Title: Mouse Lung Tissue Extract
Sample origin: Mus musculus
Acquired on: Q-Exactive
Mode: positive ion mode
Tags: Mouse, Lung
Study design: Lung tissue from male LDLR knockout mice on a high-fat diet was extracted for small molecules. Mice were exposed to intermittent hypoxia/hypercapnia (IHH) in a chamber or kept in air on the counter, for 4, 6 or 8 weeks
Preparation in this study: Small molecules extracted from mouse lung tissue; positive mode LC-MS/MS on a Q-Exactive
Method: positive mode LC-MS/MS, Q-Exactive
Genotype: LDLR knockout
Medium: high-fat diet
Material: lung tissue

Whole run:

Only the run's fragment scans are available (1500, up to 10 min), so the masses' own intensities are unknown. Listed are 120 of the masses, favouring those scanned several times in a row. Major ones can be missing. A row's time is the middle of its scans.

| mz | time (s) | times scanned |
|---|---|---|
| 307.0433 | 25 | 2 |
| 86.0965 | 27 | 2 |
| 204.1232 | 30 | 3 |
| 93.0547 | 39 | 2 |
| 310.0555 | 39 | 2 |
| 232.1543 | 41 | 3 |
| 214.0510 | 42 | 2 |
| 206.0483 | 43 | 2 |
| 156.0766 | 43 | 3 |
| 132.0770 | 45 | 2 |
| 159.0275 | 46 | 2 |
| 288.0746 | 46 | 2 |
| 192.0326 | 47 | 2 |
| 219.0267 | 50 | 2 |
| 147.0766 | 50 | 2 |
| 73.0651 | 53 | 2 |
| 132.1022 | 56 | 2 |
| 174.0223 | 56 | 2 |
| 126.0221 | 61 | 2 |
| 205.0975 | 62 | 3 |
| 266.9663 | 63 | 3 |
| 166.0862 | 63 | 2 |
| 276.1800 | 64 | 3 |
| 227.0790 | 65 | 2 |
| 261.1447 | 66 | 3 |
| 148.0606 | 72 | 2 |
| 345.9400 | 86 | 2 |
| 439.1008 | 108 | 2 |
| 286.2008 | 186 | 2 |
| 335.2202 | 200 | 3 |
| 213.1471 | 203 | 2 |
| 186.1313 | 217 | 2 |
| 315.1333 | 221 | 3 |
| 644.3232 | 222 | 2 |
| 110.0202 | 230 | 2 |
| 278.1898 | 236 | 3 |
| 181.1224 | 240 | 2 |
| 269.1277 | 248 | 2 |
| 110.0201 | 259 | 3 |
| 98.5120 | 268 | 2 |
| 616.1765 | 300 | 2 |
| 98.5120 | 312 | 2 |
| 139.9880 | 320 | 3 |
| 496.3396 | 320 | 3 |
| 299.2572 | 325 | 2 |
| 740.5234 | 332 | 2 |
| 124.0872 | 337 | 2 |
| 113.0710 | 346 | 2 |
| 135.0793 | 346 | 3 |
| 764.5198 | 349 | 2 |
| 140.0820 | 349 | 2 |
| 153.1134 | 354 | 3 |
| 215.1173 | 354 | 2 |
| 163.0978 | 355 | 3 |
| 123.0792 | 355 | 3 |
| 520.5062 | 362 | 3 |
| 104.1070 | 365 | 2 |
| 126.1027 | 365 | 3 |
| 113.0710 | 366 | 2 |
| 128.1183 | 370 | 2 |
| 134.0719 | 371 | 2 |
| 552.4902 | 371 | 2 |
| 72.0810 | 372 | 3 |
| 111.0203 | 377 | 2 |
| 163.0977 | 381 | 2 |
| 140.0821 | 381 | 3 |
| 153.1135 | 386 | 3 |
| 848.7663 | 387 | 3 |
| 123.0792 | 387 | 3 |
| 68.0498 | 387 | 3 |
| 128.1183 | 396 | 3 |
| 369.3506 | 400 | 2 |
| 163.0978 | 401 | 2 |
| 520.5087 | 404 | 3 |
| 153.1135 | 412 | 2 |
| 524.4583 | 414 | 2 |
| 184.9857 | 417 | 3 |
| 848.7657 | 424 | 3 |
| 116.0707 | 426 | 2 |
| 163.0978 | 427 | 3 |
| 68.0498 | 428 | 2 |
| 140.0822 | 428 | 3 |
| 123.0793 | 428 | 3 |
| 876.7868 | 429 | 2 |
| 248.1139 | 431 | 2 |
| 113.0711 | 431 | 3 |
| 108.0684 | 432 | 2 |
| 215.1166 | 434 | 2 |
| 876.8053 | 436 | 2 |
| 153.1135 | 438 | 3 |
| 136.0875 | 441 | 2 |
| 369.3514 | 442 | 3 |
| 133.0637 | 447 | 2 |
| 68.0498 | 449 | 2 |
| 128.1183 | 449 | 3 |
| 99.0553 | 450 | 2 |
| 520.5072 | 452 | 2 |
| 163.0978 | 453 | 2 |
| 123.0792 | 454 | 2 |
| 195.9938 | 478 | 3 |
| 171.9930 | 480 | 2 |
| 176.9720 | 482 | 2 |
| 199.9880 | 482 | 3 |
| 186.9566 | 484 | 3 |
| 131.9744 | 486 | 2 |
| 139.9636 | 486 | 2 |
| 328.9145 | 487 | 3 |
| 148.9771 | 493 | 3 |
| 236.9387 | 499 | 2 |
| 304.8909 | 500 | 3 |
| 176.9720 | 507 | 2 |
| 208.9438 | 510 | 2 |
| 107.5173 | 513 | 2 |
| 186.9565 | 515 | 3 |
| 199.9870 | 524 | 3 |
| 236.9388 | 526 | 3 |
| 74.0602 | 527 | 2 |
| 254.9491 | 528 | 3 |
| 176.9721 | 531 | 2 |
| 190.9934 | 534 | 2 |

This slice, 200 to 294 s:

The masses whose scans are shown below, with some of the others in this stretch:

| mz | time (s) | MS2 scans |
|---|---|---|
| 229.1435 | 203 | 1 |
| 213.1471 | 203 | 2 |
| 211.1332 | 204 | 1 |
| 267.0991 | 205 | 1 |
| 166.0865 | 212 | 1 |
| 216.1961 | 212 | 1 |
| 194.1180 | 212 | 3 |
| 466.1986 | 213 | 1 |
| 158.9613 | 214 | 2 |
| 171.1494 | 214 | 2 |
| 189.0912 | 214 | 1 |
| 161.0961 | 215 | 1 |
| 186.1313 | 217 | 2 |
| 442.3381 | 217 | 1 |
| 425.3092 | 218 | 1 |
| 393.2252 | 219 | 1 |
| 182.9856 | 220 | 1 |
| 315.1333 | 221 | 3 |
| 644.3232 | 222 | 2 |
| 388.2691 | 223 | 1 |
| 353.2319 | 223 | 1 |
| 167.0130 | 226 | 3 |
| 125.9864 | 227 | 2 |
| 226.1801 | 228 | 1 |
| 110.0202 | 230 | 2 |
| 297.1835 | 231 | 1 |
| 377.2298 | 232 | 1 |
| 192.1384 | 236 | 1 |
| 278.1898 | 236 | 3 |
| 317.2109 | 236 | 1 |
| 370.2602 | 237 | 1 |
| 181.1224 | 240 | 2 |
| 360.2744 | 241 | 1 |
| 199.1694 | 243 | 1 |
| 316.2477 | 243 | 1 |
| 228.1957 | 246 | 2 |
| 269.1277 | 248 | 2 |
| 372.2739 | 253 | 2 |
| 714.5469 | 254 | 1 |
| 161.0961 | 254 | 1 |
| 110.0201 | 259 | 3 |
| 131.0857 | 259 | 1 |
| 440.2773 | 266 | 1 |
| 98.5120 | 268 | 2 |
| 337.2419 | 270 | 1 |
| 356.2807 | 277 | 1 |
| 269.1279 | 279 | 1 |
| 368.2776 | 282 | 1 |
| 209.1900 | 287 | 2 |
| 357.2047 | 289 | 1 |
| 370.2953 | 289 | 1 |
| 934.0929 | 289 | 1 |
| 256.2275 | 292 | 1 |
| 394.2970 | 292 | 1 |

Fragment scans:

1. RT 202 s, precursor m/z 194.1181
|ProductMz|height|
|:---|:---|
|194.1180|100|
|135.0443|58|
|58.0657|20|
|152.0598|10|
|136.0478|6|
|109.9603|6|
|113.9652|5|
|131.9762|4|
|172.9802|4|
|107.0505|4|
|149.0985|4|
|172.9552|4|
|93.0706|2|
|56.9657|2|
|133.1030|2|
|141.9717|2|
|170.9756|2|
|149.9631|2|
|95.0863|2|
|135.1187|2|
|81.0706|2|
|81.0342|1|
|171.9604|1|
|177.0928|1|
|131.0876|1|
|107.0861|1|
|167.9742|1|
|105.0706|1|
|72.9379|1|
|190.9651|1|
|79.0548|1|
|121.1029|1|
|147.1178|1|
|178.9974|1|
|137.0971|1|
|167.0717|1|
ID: Ion C11H16NO2+, likely [M+H]+ of C11H15NO2; structure open. Confidence 0.81.
Peak formulas, by exact mass:
m/z 58.0657 C3H8N+
m/z 135.0443 C8H7O2+ loss of C3H9N
m/z 194.1180 C11H16NO2+ precursor

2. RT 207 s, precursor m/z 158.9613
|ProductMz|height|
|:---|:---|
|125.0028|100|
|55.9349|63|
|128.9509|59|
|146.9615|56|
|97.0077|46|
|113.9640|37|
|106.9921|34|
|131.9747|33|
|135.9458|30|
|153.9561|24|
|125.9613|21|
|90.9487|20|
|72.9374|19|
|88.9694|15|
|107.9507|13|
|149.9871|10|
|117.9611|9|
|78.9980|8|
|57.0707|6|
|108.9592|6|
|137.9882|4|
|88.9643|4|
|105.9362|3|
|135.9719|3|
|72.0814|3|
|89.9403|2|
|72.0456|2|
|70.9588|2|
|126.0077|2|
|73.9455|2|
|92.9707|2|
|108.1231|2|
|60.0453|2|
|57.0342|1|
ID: Likely salt cluster ion. Confidence 0.80.

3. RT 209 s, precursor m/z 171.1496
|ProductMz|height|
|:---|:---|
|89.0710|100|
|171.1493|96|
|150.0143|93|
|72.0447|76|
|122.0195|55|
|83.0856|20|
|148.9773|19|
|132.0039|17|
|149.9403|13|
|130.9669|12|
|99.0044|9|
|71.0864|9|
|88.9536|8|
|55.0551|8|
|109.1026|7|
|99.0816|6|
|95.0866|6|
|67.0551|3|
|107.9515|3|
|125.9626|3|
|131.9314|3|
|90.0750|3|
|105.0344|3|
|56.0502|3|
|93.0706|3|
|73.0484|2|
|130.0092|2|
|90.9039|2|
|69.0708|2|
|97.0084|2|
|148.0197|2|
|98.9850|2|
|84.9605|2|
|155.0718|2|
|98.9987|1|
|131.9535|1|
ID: Composition C9H19N2O+; not identified further. A better scan would help confirm this.

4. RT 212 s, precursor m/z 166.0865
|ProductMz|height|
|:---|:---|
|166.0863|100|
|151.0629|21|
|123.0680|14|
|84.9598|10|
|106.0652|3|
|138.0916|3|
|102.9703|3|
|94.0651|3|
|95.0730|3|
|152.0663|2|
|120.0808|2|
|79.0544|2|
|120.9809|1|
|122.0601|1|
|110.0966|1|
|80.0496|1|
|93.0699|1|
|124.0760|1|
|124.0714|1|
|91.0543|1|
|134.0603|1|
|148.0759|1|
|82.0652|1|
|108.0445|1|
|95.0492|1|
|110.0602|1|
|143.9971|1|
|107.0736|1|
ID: Ion C9H12NO2+, likely [M+H]+ of C9H11NO2; structure open. Confidence 0.77.
Peak formulas, by exact mass:
m/z 79.0544 C6H7+ loss of C3H5NO2
m/z 80.0496 C5H6N+ loss of C4H6O2
m/z 91.0543 C7H7+ loss of C2H5NO2
m/z 93.0699 C7H9+ loss of C2H3NO2
m/z 94.0651 C6H8N+ loss of C3H4O2
m/z 106.0652 C7H8N+ loss of C2H4O2
m/z 110.0966 C7H12N+ loss of C2O2
m/z 120.0808 C8H10N+ loss of CH2O2
m/z 122.0601 C7H8NO+ loss of C2H4O
m/z 123.0680 C7H9NO+•
m/z 124.0760 C7H10NO+ loss of C2H2O
m/z 134.0603 C8H8NO+ loss of CH4O
m/z 138.0916 C8H12NO+ loss of CO
m/z 151.0629 C8H9NO2+•
m/z 166.0863 C9H12NO2+ precursor

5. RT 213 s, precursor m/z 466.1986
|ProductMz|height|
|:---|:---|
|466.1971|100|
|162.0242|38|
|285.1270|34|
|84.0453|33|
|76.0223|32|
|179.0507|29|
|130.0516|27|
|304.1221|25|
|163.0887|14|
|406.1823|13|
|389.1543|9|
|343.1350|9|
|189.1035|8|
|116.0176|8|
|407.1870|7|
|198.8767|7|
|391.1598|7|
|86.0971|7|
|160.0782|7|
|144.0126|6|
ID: Best ion formula, uncertain: C25H28N3O6+. A better scan would help confirm this.

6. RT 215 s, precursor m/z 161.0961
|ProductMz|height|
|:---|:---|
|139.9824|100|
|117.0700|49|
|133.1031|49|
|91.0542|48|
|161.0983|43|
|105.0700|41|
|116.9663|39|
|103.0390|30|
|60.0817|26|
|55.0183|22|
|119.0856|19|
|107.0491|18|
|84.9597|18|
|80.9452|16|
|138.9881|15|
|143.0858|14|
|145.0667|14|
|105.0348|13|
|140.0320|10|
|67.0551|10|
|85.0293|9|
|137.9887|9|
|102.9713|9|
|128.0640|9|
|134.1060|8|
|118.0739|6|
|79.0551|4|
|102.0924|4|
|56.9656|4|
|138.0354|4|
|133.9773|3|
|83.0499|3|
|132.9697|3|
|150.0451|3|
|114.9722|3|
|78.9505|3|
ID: Composition C11H13O+; not identified further.

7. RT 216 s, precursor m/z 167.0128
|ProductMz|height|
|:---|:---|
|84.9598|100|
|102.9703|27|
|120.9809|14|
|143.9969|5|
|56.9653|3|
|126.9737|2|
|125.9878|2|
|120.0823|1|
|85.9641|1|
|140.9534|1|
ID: Likely inorganic or metal-containing ion. Confidence 0.80.

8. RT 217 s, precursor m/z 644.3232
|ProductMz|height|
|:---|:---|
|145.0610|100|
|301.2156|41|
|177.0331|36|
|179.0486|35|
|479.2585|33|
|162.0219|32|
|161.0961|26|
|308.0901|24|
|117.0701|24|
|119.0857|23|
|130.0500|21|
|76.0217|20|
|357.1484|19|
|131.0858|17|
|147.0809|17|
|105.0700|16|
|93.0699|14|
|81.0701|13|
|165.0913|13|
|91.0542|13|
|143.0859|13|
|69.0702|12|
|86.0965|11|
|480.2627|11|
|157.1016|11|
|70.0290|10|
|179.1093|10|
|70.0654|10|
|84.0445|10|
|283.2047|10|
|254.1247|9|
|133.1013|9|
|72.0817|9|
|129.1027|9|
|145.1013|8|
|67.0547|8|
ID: Ion C30H50N3O10S+, likely [M+H]+ of C30H49N3O10S; structure open. Confidence 0.88. Likely class: Carboxylic acids and derivatives.
Peak formulas, by exact mass:
m/z 67.0547 C5H7+
m/z 69.0702 C5H9+
m/z 70.0290 C3H4NO+
m/z 70.0654 C4H8N+
m/z 72.0817 C4H10N+
m/z 76.0217 C2H6NS+
m/z 81.0701 C6H9+
m/z 84.0445 C4H6NO+
m/z 86.0965 C5H12N+
m/z 91.0542 C7H7+
m/z 93.0699 C7H9+
m/z 105.0700 C8H9+
m/z 117.0701 C9H9+
m/z 119.0857 C9H11+
m/z 129.1027 C6H13N2O+
m/z 130.0500 C5H8NO3+
m/z 131.0858 C10H11+
m/z 133.1013 C10H13+
m/z 143.0859 C11H11+
m/z 145.0610 C5H9N2O3+
m/z 145.1013 C11H13+
m/z 147.0809 C10H11O+
m/z 157.1016 C12H13+
m/z 161.0961 C11H13O+
m/z 162.0219 C5H8NO3S+
m/z 165.0913 C10H13O2+
m/z 179.1093 C8H19O2S+
m/z 254.1247 C9H20NO7+
m/z 283.2047 C20H27O+
m/z 301.2156 C20H29O2+
Candidates for C30H49N3O10S [M+H]+, with the chance of each:
42% CCCCCC=CCC(O)C(C=CC(O)CC=CCCCC(=O)O)SCC(NC(=O)CCC(N)C(=O)O)C(=O)NCC(=O)O
4% hepoxilin A3-C (14R), CCCCCC(O)C(C=CC(O)CC=CCC=CCCCC(=O)O)SCC(NC(=O)CCC(N)C(=O)O)C(=O)NCC(=O)O
4% S-(Prostaglanding A1)-glutathione, CCCCCC(O)C=CC1C(SCC(NC(=O)CCC(N)C(=O)O)C(=O)NCC(=O)O)CC(=O)C1CCCCCCC(=O)O
4% 11,12-dihydro-(12R)-hydroxyleukotriene C4, CCCCCC=CCC(O)CC=CC=CC(SCC(NC(=O)CCC(N)C(=O)O)C(=O)NCC(=O)O)C(O)CCCC(=O)O
46% other

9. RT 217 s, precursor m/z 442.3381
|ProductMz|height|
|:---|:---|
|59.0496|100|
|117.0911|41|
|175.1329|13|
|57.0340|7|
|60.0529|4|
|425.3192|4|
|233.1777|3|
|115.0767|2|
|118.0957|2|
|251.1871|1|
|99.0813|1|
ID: [M+NH4]+ of C21H44O8, probably PPG (7), CC(O)COC(C)COC(C)COC(C)COC(C)COC(C)COC(C)CO. Confidence 0.86. Likely class: Organooxygen compounds.
Peak formulas, by exact mass:
m/z 57.0340 C3H5O+
m/z 59.0496 C3H7O+
m/z 117.0911 C6H13O2+
m/z 175.1329 C9H19O3+
Candidates for C21H44O8 [M+NH4]+, with the chance of each:
86% PPG (7), CC(O)COC(C)COC(C)COC(C)COC(C)COC(C)COC(C)CO
3% CC(O)COCC(C)OCC(C)OCC(C)OCC(C)OCC(C)OCC(C)O
11% other

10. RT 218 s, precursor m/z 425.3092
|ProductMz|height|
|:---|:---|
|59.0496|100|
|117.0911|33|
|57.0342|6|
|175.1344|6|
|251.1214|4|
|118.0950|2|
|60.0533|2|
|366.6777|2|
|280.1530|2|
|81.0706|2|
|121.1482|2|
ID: Elutes with scan 9, and the two masses fit one molecule, C21H44O8, as [M+NH4]+ there and [M+H]+ here. PPG (7), C21H44O8, [M+H]+, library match (level 2). SMILES OC(C)COC(C)COC(C)COC(C)COC(C)COC(C)COC(C)CO. Compound class: Organic oxygen compounds > Organooxygen compounds.
Peak formulas, by exact mass:
m/z 57.0342 C3H5O+
m/z 59.0496 C3H7O+
m/z 117.0911 C6H13O2+

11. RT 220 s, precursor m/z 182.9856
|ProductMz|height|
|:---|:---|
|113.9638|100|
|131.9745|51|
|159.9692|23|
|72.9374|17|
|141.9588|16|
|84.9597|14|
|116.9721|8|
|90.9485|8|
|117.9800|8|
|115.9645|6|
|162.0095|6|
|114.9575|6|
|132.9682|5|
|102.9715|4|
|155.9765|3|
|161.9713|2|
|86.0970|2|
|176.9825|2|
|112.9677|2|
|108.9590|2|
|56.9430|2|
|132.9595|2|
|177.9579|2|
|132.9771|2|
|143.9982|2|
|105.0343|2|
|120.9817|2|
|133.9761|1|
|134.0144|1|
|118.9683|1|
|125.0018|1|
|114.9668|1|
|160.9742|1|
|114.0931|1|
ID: Likely inorganic or metal-containing ion. Confidence 0.80.

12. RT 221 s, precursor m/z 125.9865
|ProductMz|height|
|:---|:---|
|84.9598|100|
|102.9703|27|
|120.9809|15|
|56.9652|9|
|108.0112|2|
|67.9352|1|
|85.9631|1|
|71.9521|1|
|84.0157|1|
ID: Probably not a sample metabolite as such: calcium adduct ion, CaC3H4NO2+. Confidence 0.65.

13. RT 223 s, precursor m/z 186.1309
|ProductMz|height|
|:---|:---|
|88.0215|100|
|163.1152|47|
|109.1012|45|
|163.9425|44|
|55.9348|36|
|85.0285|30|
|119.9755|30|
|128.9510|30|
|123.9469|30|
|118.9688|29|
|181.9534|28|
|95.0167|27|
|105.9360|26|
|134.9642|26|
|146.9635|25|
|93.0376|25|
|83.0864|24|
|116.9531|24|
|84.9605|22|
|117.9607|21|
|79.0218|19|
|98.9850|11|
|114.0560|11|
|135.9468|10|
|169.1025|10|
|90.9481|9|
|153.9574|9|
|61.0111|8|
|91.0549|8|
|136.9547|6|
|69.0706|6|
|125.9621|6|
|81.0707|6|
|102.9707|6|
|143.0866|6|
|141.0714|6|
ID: Best ion formula, uncertain: C10H20NS+. Some main peaks are unassigned, so the spectrum may be mixed.

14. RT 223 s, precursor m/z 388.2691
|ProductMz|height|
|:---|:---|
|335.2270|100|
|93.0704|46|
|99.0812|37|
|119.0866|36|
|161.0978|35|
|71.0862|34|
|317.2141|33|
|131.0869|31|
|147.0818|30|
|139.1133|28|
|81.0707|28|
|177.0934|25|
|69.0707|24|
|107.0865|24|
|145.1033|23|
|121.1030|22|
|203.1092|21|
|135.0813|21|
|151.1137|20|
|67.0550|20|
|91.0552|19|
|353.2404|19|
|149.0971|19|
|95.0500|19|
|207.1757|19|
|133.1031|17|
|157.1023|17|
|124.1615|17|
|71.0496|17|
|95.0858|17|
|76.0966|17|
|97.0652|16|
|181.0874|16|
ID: Composition C20H38NO6+; not identified further. A better scan would help confirm this.

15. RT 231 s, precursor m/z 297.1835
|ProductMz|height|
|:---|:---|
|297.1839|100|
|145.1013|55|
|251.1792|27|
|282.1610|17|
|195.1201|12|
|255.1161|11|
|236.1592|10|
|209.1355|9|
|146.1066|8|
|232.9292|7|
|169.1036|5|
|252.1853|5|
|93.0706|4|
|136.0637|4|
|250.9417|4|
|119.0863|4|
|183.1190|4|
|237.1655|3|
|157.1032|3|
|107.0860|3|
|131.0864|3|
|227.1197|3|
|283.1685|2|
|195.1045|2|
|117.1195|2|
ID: Best ion formula, uncertain: C20H25O2+. Another ion of the same compound would help confirm this. Confidence 0.71.
Peak formulas, by exact mass:
m/z 93.0706 C7H9+
m/z 107.0860 C8H11+
m/z 119.0863 C9H11+
m/z 131.0864 C10H11+
m/z 145.1013 C11H13+
m/z 251.1792 C19H23+ loss of CH2O2
m/z 282.1610 C19H22O2+•
m/z 283.1685 C19H23O2+ loss of CH2
m/z 297.1839 C20H25O2+ precursor

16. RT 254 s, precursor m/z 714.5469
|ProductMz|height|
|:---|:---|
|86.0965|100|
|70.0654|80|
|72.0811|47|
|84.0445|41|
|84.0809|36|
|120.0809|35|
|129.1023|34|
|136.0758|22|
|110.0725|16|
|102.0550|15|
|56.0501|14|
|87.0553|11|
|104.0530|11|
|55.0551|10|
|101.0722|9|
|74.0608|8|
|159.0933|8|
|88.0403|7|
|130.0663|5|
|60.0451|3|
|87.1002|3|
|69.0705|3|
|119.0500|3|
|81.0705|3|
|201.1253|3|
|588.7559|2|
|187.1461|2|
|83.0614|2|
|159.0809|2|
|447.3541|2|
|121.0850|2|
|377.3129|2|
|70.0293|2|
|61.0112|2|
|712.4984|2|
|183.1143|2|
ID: Small ions: 130.0663 C9H8N+, 120.0809 C8H10N+, 102.0550 C4H8NO2+, 88.0403 C3H6NO2+, 87.0553 C3H7N2O+, 86.0965 C5H12N+, 84.0809 C5H10N+, 84.0445 C4H6NO+, 74.0608 C3H8NO+, 72.0811 C4H10N+, 70.0654 C4H8N+, 56.0501 C3H6N+, 55.0551 C4H7+. No confident formula. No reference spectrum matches.

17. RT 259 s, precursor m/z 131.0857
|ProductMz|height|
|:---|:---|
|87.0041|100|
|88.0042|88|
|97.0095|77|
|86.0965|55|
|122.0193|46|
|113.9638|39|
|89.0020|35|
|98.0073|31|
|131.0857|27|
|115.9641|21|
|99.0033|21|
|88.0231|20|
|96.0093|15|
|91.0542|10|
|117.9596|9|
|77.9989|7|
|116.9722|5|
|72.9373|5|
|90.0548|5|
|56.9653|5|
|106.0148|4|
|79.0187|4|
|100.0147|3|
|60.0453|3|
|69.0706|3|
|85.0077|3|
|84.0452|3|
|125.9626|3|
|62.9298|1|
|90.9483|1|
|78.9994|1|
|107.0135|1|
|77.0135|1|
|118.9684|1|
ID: Small ions: 91.0542 C7H7+. No confident formula. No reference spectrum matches.

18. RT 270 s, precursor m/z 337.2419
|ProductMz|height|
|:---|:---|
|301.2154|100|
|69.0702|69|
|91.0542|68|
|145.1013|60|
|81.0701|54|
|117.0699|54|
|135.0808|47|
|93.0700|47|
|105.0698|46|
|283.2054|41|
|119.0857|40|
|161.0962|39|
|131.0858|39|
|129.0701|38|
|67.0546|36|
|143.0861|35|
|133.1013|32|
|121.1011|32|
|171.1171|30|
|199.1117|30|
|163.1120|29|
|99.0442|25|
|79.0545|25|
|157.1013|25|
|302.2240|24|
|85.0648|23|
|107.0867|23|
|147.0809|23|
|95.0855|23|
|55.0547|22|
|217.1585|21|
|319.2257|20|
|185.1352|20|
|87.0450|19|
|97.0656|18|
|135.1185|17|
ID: Small ions: 145.1013 C11H13+, 133.1013 C10H13+, 131.0858 C10H11+, 129.0701 C10H9+, 121.1011 C9H13+, 119.0857 C9H11+, 117.0699 C9H9+, 107.0867 C8H11+, 105.0698 C8H9+, 97.0656 C6H9O+, 95.0855 C7H11+, 93.0700 C7H9+, 91.0542 C7H7+, 87.0450 C4H7O2+, 81.0701 C6H9+, 79.0545 C6H7+, 69.0702 C5H9+, 67.0546 C5H7+, 55.0547 C4H7+. No confident formula. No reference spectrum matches.

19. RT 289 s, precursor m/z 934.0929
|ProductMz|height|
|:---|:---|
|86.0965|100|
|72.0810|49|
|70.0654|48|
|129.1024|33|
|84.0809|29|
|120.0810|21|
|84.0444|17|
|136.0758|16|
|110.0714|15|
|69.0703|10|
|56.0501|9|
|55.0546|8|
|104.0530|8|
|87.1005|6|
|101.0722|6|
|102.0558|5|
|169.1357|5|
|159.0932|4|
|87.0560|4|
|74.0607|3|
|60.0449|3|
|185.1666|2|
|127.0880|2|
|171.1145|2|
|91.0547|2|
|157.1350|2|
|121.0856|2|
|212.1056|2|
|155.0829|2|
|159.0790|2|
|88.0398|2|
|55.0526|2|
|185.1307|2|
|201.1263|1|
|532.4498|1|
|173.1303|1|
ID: Small ions: 120.0810 C8H10N+, 101.0722 C4H9N2O+, 86.0965 C5H12N+, 84.0809 C5H10N+, 84.0444 C4H6NO+, 72.0810 C4H10N+, 70.0654 C4H8N+, 69.0703 C5H9+, 56.0501 C3H6N+, 55.0546 C4H7+. No confident formula. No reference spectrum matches.

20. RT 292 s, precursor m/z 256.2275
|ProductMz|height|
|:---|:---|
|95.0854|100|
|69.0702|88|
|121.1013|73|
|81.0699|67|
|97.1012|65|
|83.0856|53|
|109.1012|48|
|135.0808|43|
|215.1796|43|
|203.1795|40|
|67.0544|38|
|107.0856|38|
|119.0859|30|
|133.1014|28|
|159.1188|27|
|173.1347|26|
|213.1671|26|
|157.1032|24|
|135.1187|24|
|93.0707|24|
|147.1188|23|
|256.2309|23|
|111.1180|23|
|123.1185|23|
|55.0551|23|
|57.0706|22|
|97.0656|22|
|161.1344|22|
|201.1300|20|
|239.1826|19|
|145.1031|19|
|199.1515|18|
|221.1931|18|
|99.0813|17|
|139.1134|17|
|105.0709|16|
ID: Best ion formula, uncertain: C15H30NO2+. Confidence 0.85.
Peak formulas, by exact mass:
m/z 55.0551 C4H7+
m/z 57.0706 C4H9+
m/z 67.0544 C5H7+
m/z 69.0702 C5H9+
m/z 81.0699 C6H9+
m/z 83.0856 C6H11+
m/z 93.0707 C7H9+
m/z 95.0854 C7H11+
m/z 97.0656 C6H9O+
m/z 97.1012 C7H13+
m/z 99.0813 C6H11O+
m/z 105.0709 C8H9+
m/z 107.0856 C8H11+
m/z 109.1012 C8H13+
m/z 111.1180 C8H15+
m/z 119.0859 C9H11+
m/z 121.1013 C9H13+
m/z 133.1014 C10H13+
m/z 135.0808 C9H11O+
m/z 203.1795 C15H23+ loss of 2 H2O + NH3

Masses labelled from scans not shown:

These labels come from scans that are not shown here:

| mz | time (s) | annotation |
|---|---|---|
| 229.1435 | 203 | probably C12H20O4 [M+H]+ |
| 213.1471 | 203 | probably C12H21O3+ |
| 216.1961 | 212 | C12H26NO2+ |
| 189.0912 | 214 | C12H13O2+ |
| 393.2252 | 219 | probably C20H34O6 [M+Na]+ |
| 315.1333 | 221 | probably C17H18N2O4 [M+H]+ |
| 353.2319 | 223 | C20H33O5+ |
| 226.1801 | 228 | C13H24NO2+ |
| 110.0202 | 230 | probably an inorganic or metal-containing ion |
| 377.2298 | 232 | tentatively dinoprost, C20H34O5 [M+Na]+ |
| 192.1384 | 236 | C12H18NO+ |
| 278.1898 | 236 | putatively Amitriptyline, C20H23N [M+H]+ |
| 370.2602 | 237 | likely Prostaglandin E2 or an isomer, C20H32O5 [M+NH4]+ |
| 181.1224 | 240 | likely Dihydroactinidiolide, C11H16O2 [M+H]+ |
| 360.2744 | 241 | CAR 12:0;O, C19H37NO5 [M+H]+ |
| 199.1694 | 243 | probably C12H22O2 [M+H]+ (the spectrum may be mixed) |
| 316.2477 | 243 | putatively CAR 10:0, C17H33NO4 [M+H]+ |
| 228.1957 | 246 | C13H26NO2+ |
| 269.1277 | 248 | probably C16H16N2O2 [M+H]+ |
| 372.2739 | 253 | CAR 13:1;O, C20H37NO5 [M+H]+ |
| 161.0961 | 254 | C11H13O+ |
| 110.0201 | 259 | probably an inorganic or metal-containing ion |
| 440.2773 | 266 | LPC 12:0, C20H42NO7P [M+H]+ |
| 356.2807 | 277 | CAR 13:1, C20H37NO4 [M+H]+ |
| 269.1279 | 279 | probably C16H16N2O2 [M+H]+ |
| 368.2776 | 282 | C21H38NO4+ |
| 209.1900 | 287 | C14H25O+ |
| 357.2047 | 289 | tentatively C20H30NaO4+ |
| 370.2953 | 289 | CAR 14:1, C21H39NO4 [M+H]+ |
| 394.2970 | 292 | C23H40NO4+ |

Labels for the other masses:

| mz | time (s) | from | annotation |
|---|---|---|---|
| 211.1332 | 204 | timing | probably [M+H-H2O]+ of the molecule that gives 229.1435 (C12H20O4) |
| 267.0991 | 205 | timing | probably [M+K]+ of the molecule that gives 229.1435 (C12H20O4) |
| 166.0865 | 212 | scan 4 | probably C9H11NO2 [M+H]+ |
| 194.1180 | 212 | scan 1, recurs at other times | probably C11H15NO2 [M+H]+ (perhaps background, or a peak's tail) |
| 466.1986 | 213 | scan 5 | tentatively C25H28N3O6+ |
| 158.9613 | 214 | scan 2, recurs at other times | probably a salt cluster ion (perhaps background, or a peak's tail) |
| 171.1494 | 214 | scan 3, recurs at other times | probably C9H19N2O+ (perhaps background, or a peak's tail) |
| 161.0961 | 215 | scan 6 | probably C11H13O+ |
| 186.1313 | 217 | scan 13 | tentatively C10H20NS+ (the spectrum may be mixed) |
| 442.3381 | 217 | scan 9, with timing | probably [M+NH4]+ of the molecule that gives 425.3092 (putatively PPG (7)), usually a lab contaminant |
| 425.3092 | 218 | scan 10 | putatively PPG (7), C21H44O8 [M+H]+, usually a lab contaminant |
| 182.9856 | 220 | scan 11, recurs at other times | probably an inorganic or metal-containing ion (perhaps background, or a peak's tail) |
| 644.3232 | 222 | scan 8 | probably C30H49N3O10S [M+H]+ |
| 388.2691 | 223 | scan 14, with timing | probably [M+NH4]+ of the molecule that gives 393.2252 (C20H34O6) |
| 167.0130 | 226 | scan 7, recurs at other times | probably an inorganic or metal-containing ion (perhaps background, or a peak's tail) |
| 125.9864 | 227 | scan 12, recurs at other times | probably a calcium adduct ion (perhaps background, or a peak's tail) |
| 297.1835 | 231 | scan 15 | tentatively C20H25O2+ |
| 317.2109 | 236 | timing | probably [M+H-2H2O]+ of the molecule that gives 370.2602 (likely Prostaglandin E2 or an isomer) |
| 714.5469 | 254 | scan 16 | unassigned |
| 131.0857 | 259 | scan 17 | unassigned |
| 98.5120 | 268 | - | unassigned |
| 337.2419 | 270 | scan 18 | unassigned |
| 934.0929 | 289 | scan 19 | unassigned |
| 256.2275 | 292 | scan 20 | tentatively C15H30NO2+ |

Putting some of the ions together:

- At 203 s, 3 masses probably come from one molecule, C12H20O4: 229.1435 [M+H]+, 267.0991 [M+K]+ and 211.1332 [M+H-H2O]+.
- At 218 s, 2 masses probably come from one molecule, putatively PPG (7) (C21H44O8), usually a lab contaminant: 425.3092 [M+H]+ and 442.3381 [M+NH4]+.
- At 219 s, 2 masses probably come from one molecule, C20H34O6: 393.2252 [M+Na]+ and 388.2691 [M+NH4]+.
- At 237 s, 2 masses probably come from one molecule, likely Prostaglandin E2 or an isomer (C20H32O5): 370.2602 [M+NH4]+ and 317.2109 [M+H-2H2O]+.